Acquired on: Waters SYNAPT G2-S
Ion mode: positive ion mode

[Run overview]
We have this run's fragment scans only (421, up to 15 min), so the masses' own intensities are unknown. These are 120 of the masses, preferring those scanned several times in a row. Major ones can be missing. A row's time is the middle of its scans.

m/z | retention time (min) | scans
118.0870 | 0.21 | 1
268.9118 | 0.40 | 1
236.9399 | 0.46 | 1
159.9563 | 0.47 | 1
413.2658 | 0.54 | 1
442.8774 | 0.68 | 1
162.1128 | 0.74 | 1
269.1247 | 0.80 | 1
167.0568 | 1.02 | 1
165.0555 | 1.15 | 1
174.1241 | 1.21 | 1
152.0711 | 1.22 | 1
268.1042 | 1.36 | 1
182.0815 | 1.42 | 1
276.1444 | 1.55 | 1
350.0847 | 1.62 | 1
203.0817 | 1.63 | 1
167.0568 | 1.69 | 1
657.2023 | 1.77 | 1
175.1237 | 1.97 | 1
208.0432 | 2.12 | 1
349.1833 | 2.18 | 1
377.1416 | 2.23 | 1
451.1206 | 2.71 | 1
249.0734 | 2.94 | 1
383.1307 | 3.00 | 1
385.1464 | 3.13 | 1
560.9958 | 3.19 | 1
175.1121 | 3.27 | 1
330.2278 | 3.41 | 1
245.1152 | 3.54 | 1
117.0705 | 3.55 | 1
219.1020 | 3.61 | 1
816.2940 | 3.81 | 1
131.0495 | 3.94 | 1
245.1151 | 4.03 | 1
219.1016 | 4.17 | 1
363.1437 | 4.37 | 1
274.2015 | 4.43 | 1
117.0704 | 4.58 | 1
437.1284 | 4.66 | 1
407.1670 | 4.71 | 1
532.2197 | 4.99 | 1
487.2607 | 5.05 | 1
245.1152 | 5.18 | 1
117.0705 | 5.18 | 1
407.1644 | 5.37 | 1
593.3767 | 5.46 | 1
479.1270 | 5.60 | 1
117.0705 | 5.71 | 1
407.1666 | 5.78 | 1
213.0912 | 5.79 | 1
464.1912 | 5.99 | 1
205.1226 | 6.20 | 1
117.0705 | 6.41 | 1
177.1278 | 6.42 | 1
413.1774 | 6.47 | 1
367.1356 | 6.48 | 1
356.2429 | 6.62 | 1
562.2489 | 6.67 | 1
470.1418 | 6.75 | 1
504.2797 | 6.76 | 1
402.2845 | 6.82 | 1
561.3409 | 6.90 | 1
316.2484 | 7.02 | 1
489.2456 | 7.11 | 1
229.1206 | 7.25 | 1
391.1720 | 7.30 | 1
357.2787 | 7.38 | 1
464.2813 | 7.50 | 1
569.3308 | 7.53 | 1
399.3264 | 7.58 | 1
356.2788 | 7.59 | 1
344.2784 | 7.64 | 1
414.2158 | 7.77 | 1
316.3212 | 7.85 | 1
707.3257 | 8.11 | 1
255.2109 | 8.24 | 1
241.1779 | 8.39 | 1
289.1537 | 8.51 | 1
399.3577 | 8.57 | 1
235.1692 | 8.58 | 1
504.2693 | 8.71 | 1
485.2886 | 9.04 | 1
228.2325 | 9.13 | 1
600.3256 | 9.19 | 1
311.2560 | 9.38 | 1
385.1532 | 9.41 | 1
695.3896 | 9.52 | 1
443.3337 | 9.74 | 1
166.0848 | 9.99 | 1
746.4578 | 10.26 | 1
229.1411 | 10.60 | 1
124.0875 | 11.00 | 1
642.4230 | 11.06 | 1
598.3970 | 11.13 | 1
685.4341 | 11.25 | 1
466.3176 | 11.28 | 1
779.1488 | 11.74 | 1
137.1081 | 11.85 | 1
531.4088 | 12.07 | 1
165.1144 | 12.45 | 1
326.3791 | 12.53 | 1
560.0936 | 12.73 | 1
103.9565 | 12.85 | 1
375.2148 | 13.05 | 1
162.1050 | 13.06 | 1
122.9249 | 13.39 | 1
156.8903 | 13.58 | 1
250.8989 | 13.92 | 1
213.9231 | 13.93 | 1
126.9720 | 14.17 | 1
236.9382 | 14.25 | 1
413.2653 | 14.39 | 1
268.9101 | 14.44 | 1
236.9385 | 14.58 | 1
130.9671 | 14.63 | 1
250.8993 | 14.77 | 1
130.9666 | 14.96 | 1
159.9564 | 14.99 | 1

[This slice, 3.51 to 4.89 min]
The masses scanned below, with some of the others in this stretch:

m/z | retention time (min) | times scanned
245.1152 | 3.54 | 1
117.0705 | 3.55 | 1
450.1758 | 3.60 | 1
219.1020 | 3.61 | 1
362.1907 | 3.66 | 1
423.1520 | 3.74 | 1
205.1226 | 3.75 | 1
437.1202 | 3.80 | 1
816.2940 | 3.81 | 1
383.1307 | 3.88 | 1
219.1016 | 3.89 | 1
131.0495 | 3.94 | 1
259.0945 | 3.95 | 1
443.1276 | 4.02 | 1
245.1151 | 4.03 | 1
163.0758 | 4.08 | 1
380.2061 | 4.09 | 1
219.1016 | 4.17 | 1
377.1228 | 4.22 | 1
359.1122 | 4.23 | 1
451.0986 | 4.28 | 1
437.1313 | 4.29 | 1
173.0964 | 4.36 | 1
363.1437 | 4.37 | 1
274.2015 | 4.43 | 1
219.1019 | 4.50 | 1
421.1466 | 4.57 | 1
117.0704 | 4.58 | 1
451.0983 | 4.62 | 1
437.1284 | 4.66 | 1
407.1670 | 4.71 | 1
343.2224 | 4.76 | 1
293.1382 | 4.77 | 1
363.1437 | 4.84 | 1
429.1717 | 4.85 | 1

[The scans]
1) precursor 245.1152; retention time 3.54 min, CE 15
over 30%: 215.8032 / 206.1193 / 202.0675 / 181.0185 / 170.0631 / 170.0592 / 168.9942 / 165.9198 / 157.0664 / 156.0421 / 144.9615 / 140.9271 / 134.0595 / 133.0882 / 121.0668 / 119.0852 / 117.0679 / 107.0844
No confident match or formula.

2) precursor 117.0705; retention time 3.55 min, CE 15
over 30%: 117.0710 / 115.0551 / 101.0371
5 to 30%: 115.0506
The ion is C9H9+. Possibly formed in the source.

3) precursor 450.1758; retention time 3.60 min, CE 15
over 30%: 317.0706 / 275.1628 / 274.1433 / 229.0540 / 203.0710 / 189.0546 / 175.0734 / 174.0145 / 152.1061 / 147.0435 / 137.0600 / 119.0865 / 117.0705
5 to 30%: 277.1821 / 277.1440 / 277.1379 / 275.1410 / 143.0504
Likely formula C22H27NO9 ([M+H]+, ion C22H28NO9+). Likely class: Organooxygen compounds. This scan alone may not settle the call.
Peak formulas, by exact mass:
- 117.0705 = C9H9+
- 119.0865 = C9H11+
- 137.0600 = C8H9O2+
- 143.0504 = C10H7O+
- 147.0435 = C9H7O2+
- 152.1061 = C9H14NO+
- 189.0546 = C11H9O3+
- 203.0710 = C12H11O3+
- 229.0540 = C6H13O9+
- 274.1433 = C16H20NO3+
- 275.1410 = C20H19O+
- 275.1628 = C17H23O3+
- 277.1440 = C16H21O4+
Ranked candidates for C22H27NO9 [M+H]+:
- COc1cc(C=CC=CC(=O)N2CCCC2)ccc1OC1OC(C(=O)O)C(O)C(O)C1O (in silico), p=0.17
- other, p=0.83

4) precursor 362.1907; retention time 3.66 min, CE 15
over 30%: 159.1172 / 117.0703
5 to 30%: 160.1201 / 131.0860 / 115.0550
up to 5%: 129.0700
By mass alone: 159.1172 C12H15+, 131.0860 C10H11+, 117.0703 C9H9+, 115.0550 C9H7+.

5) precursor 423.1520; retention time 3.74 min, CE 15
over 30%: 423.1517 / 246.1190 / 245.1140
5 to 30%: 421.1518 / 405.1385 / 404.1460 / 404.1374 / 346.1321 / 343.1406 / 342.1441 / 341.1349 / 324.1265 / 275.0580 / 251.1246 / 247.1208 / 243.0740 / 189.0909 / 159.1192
No annotation.

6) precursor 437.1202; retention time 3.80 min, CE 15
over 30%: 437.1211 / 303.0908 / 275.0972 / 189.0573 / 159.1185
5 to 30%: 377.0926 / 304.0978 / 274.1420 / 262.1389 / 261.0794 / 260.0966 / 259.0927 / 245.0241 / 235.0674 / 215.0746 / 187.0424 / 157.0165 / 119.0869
The ion is C19H26KO9+. This ion alone may not settle the call. Much of the strong signal is not assigned to this ion.

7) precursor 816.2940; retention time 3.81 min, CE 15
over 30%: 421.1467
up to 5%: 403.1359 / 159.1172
Likely multiply charged ion. This ion alone may not settle the call.

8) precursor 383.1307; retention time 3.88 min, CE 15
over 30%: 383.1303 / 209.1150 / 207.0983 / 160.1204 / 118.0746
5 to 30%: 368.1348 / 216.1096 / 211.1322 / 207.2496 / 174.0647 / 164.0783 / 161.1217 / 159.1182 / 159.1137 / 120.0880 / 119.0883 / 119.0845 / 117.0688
Likely formula C16H24O9 ([M+Na]+, ion C16H24NaO9+). This scan alone may not settle the call.
Peak formulas, by exact mass:
- 159.1182 = C12H15+
- 207.0983 = C10H16NaO3+
- 209.1150 = C10H18NaO3+
- 383.1303 = C16H24NaO9+ (precursor)

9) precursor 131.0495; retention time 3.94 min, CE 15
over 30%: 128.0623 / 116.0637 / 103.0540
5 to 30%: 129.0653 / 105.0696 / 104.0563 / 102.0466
The ion is C9H7O+. This scan alone may not settle the call.

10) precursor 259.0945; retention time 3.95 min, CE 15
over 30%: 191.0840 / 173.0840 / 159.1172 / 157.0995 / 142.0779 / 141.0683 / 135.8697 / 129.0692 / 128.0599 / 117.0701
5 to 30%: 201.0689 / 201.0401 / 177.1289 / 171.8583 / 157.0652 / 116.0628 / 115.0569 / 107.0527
The ion is C15H15O4+. This scan alone may not settle the call. Much of the strong signal is not assigned to this ion.

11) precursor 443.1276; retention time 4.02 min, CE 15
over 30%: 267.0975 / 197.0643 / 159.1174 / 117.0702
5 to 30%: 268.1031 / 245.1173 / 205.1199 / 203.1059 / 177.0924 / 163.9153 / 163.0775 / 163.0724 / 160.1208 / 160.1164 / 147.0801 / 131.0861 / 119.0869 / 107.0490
Losses from the precursor: C6H8O6 to 267.0975. By mass alone: 159.1174 C12H15+, 131.0861 C10H11+, 117.0702 C9H9+. The spectrum may be mixed.

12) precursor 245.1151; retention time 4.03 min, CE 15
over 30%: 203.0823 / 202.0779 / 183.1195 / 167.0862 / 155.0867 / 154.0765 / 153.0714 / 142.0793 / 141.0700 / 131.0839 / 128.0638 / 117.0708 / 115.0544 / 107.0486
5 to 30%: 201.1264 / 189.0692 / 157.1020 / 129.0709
Best ion formula, uncertain: C13H18NaO3+. This ion alone may not settle the call.
Peak formulas, by exact mass:
- 107.0486 = C7H7O+
- 115.0544 = C9H7+
- 117.0708 = C9H9+
- 129.0709 = C10H9+
- 141.0700 = C11H9+
- 153.0714 = C12H9+
- 155.0867 = C12H11+
- 157.1020 = C12H13+
- 167.0862 = C13H11+
- 201.1264 = C12H18NaO+ (loss of CO2)

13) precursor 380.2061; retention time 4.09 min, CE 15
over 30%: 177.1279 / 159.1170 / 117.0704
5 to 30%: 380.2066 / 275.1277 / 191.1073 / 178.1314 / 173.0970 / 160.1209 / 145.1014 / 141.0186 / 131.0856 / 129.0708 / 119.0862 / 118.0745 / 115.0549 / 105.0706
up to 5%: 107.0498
Best ion formula, uncertain: C20H30NO6+.
Peak formulas, by exact mass:
- 105.0706 = C8H9+
- 107.0498 = C7H7O+
- 115.0549 = C9H7+
- 117.0704 = C9H9+
- 119.0862 = C9H11+
- 129.0708 = C10H9+
- 131.0856 = C10H11+
- 141.0186 = C6H5O4+
- 145.1014 = C11H13+
- 159.1170 = C12H15+
- 173.0970 = C12H13O+
- 177.1279 = C12H17O+
- 191.1073 = C12H15O2+
- 275.1277 = C16H19O4+
- 380.2066 = C20H30NO6+ (precursor)

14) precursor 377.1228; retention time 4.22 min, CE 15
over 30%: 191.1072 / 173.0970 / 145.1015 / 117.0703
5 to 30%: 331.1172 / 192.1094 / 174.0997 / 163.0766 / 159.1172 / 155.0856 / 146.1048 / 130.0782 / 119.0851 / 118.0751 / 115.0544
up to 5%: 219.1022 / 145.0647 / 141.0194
Best ion formula, uncertain: C19H21O8+. This ion alone may not settle the call.
Peak formulas, by exact mass:
- 115.0544 = C9H7+
- 117.0703 = C9H9+
- 119.0851 = C9H11+
- 141.0194 = C6H5O4+
- 145.0647 = C10H9O+
- 145.1015 = C11H13+
- 155.0856 = C12H11+
- 159.1172 = C12H15+
- 163.0766 = C10H11O2+
- 173.0970 = C12H13O+
- 191.1072 = C12H15O2+
- 219.1022 = C13H15O3+
- 331.1172 = C18H19O6+ (loss of CH2O2)

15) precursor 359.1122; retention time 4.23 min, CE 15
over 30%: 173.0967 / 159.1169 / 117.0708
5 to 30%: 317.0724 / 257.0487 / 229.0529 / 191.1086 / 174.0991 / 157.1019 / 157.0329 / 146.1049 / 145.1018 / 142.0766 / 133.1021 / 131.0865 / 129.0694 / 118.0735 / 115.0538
By mass alone: 159.1169 C12H15+, 157.1019 C12H13+, 145.1018 C11H13+, 133.1021 C10H13+, 131.0865 C10H11+, 117.0708 C9H9+.

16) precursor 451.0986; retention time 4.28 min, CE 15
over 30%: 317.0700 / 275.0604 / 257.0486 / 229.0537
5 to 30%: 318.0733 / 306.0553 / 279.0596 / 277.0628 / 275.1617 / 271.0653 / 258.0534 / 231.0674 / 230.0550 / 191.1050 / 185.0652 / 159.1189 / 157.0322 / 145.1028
Best ion formula, uncertain: C19H24KO10+. This ion alone may not settle the call.

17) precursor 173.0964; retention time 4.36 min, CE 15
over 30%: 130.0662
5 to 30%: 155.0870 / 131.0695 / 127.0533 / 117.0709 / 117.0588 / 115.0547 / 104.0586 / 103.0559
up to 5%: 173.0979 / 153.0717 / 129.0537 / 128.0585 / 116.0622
The ion is C12H13O+. This ion alone may not settle the call. Much of the strong signal is not assigned to this ion.

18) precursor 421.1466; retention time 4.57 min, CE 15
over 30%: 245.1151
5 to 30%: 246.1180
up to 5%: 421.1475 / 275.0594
Likely formula C19H26O9 ([M+Na]+, ion C19H26NaO9+).
Peak formulas, by exact mass:
- 245.1151 = C13H18NaO3+
- 421.1475 = C19H26NaO9+ (precursor)

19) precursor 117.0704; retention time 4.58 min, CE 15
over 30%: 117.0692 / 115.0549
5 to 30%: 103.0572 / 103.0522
Best ion formula, uncertain: C9H9+.

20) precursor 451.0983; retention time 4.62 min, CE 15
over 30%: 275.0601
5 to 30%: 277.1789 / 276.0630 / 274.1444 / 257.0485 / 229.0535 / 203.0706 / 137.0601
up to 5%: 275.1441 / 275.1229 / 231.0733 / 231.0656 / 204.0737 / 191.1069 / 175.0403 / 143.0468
Best ion formula, uncertain: C19H24KO10+. This ion alone may not settle the call. Much of the strong signal is not assigned to this ion.

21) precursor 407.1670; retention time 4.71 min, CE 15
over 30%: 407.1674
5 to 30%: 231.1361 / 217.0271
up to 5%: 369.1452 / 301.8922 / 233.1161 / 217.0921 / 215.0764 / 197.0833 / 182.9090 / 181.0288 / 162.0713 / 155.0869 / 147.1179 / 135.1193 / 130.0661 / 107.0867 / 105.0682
Losses from the precursor: C6H8O6 to 231.1361. By mass alone: 155.0869 C12H11+, 147.1179 C11H15+, 130.0661 C9H8N+, 107.0867 C8H11+. Commonly read as 130.0661 (indole methylene), though other structures fit.

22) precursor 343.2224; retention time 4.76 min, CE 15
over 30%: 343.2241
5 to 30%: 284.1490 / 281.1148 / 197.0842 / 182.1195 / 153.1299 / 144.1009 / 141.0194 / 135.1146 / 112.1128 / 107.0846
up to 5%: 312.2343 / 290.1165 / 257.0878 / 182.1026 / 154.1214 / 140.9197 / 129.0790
Losses from the precursor: C3H9N to 284.1490. By mass alone: 112.1128 C7H14N+.

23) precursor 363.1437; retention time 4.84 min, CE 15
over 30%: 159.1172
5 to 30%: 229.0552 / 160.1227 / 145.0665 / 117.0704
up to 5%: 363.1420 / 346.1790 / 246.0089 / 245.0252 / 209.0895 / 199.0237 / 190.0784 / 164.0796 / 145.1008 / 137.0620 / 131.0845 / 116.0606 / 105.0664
Best ion formula, uncertain: C19H23O7+.
Peak formulas, by exact mass:
- 117.0704 = C9H9+
- 131.0845 = C10H11+
- 145.1008 = C11H13+
- 159.1172 = C12H15+
- 363.1420 = C19H23O7+ (precursor)

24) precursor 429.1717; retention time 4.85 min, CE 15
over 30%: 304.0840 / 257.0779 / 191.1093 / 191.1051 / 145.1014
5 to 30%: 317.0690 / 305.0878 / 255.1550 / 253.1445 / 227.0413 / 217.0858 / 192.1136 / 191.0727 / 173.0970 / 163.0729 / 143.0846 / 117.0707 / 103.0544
By mass alone: 145.1014 C11H13+, 117.0707 C9H9+, 103.0544 C8H7+.

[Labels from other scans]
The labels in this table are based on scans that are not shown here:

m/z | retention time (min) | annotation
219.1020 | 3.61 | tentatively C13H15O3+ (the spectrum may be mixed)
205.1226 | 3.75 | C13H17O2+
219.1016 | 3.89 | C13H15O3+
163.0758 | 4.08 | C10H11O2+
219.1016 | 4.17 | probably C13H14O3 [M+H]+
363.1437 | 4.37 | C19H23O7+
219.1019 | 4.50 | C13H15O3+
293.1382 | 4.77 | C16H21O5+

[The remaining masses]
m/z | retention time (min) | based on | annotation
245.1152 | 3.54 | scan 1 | unknown
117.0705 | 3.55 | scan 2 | probably C9H9+
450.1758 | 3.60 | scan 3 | probably C22H27NO9 [M+H]+
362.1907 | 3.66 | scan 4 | unknown
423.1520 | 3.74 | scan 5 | unknown
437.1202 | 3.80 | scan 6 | probably C19H26KO9+ (the spectrum may be mixed)
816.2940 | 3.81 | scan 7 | probably a multiply charged ion
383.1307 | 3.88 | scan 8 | probably C16H24O9 [M+Na]+
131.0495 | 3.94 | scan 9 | probably C9H7O+
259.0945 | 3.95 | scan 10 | probably C15H15O4+ (the spectrum may be mixed)
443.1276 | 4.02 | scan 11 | unknown
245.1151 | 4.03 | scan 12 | tentatively C13H18NaO3+
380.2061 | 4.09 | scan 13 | tentatively C20H30NO6+
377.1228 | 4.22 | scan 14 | tentatively C19H21O8+
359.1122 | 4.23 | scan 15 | unknown
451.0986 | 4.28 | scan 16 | tentatively C19H24KO10+
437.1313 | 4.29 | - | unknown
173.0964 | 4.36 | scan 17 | probably C12H13O+ (the spectrum may be mixed)
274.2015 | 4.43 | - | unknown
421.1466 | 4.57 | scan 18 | probably C19H26O9 [M+Na]+
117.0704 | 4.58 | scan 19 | tentatively C9H9+
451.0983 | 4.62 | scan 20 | tentatively C19H24KO10+ (the spectrum may be mixed)
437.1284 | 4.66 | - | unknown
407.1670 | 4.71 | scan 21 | unknown
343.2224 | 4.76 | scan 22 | unknown
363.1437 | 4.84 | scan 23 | tentatively C19H23O7+
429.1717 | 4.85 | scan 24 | unknown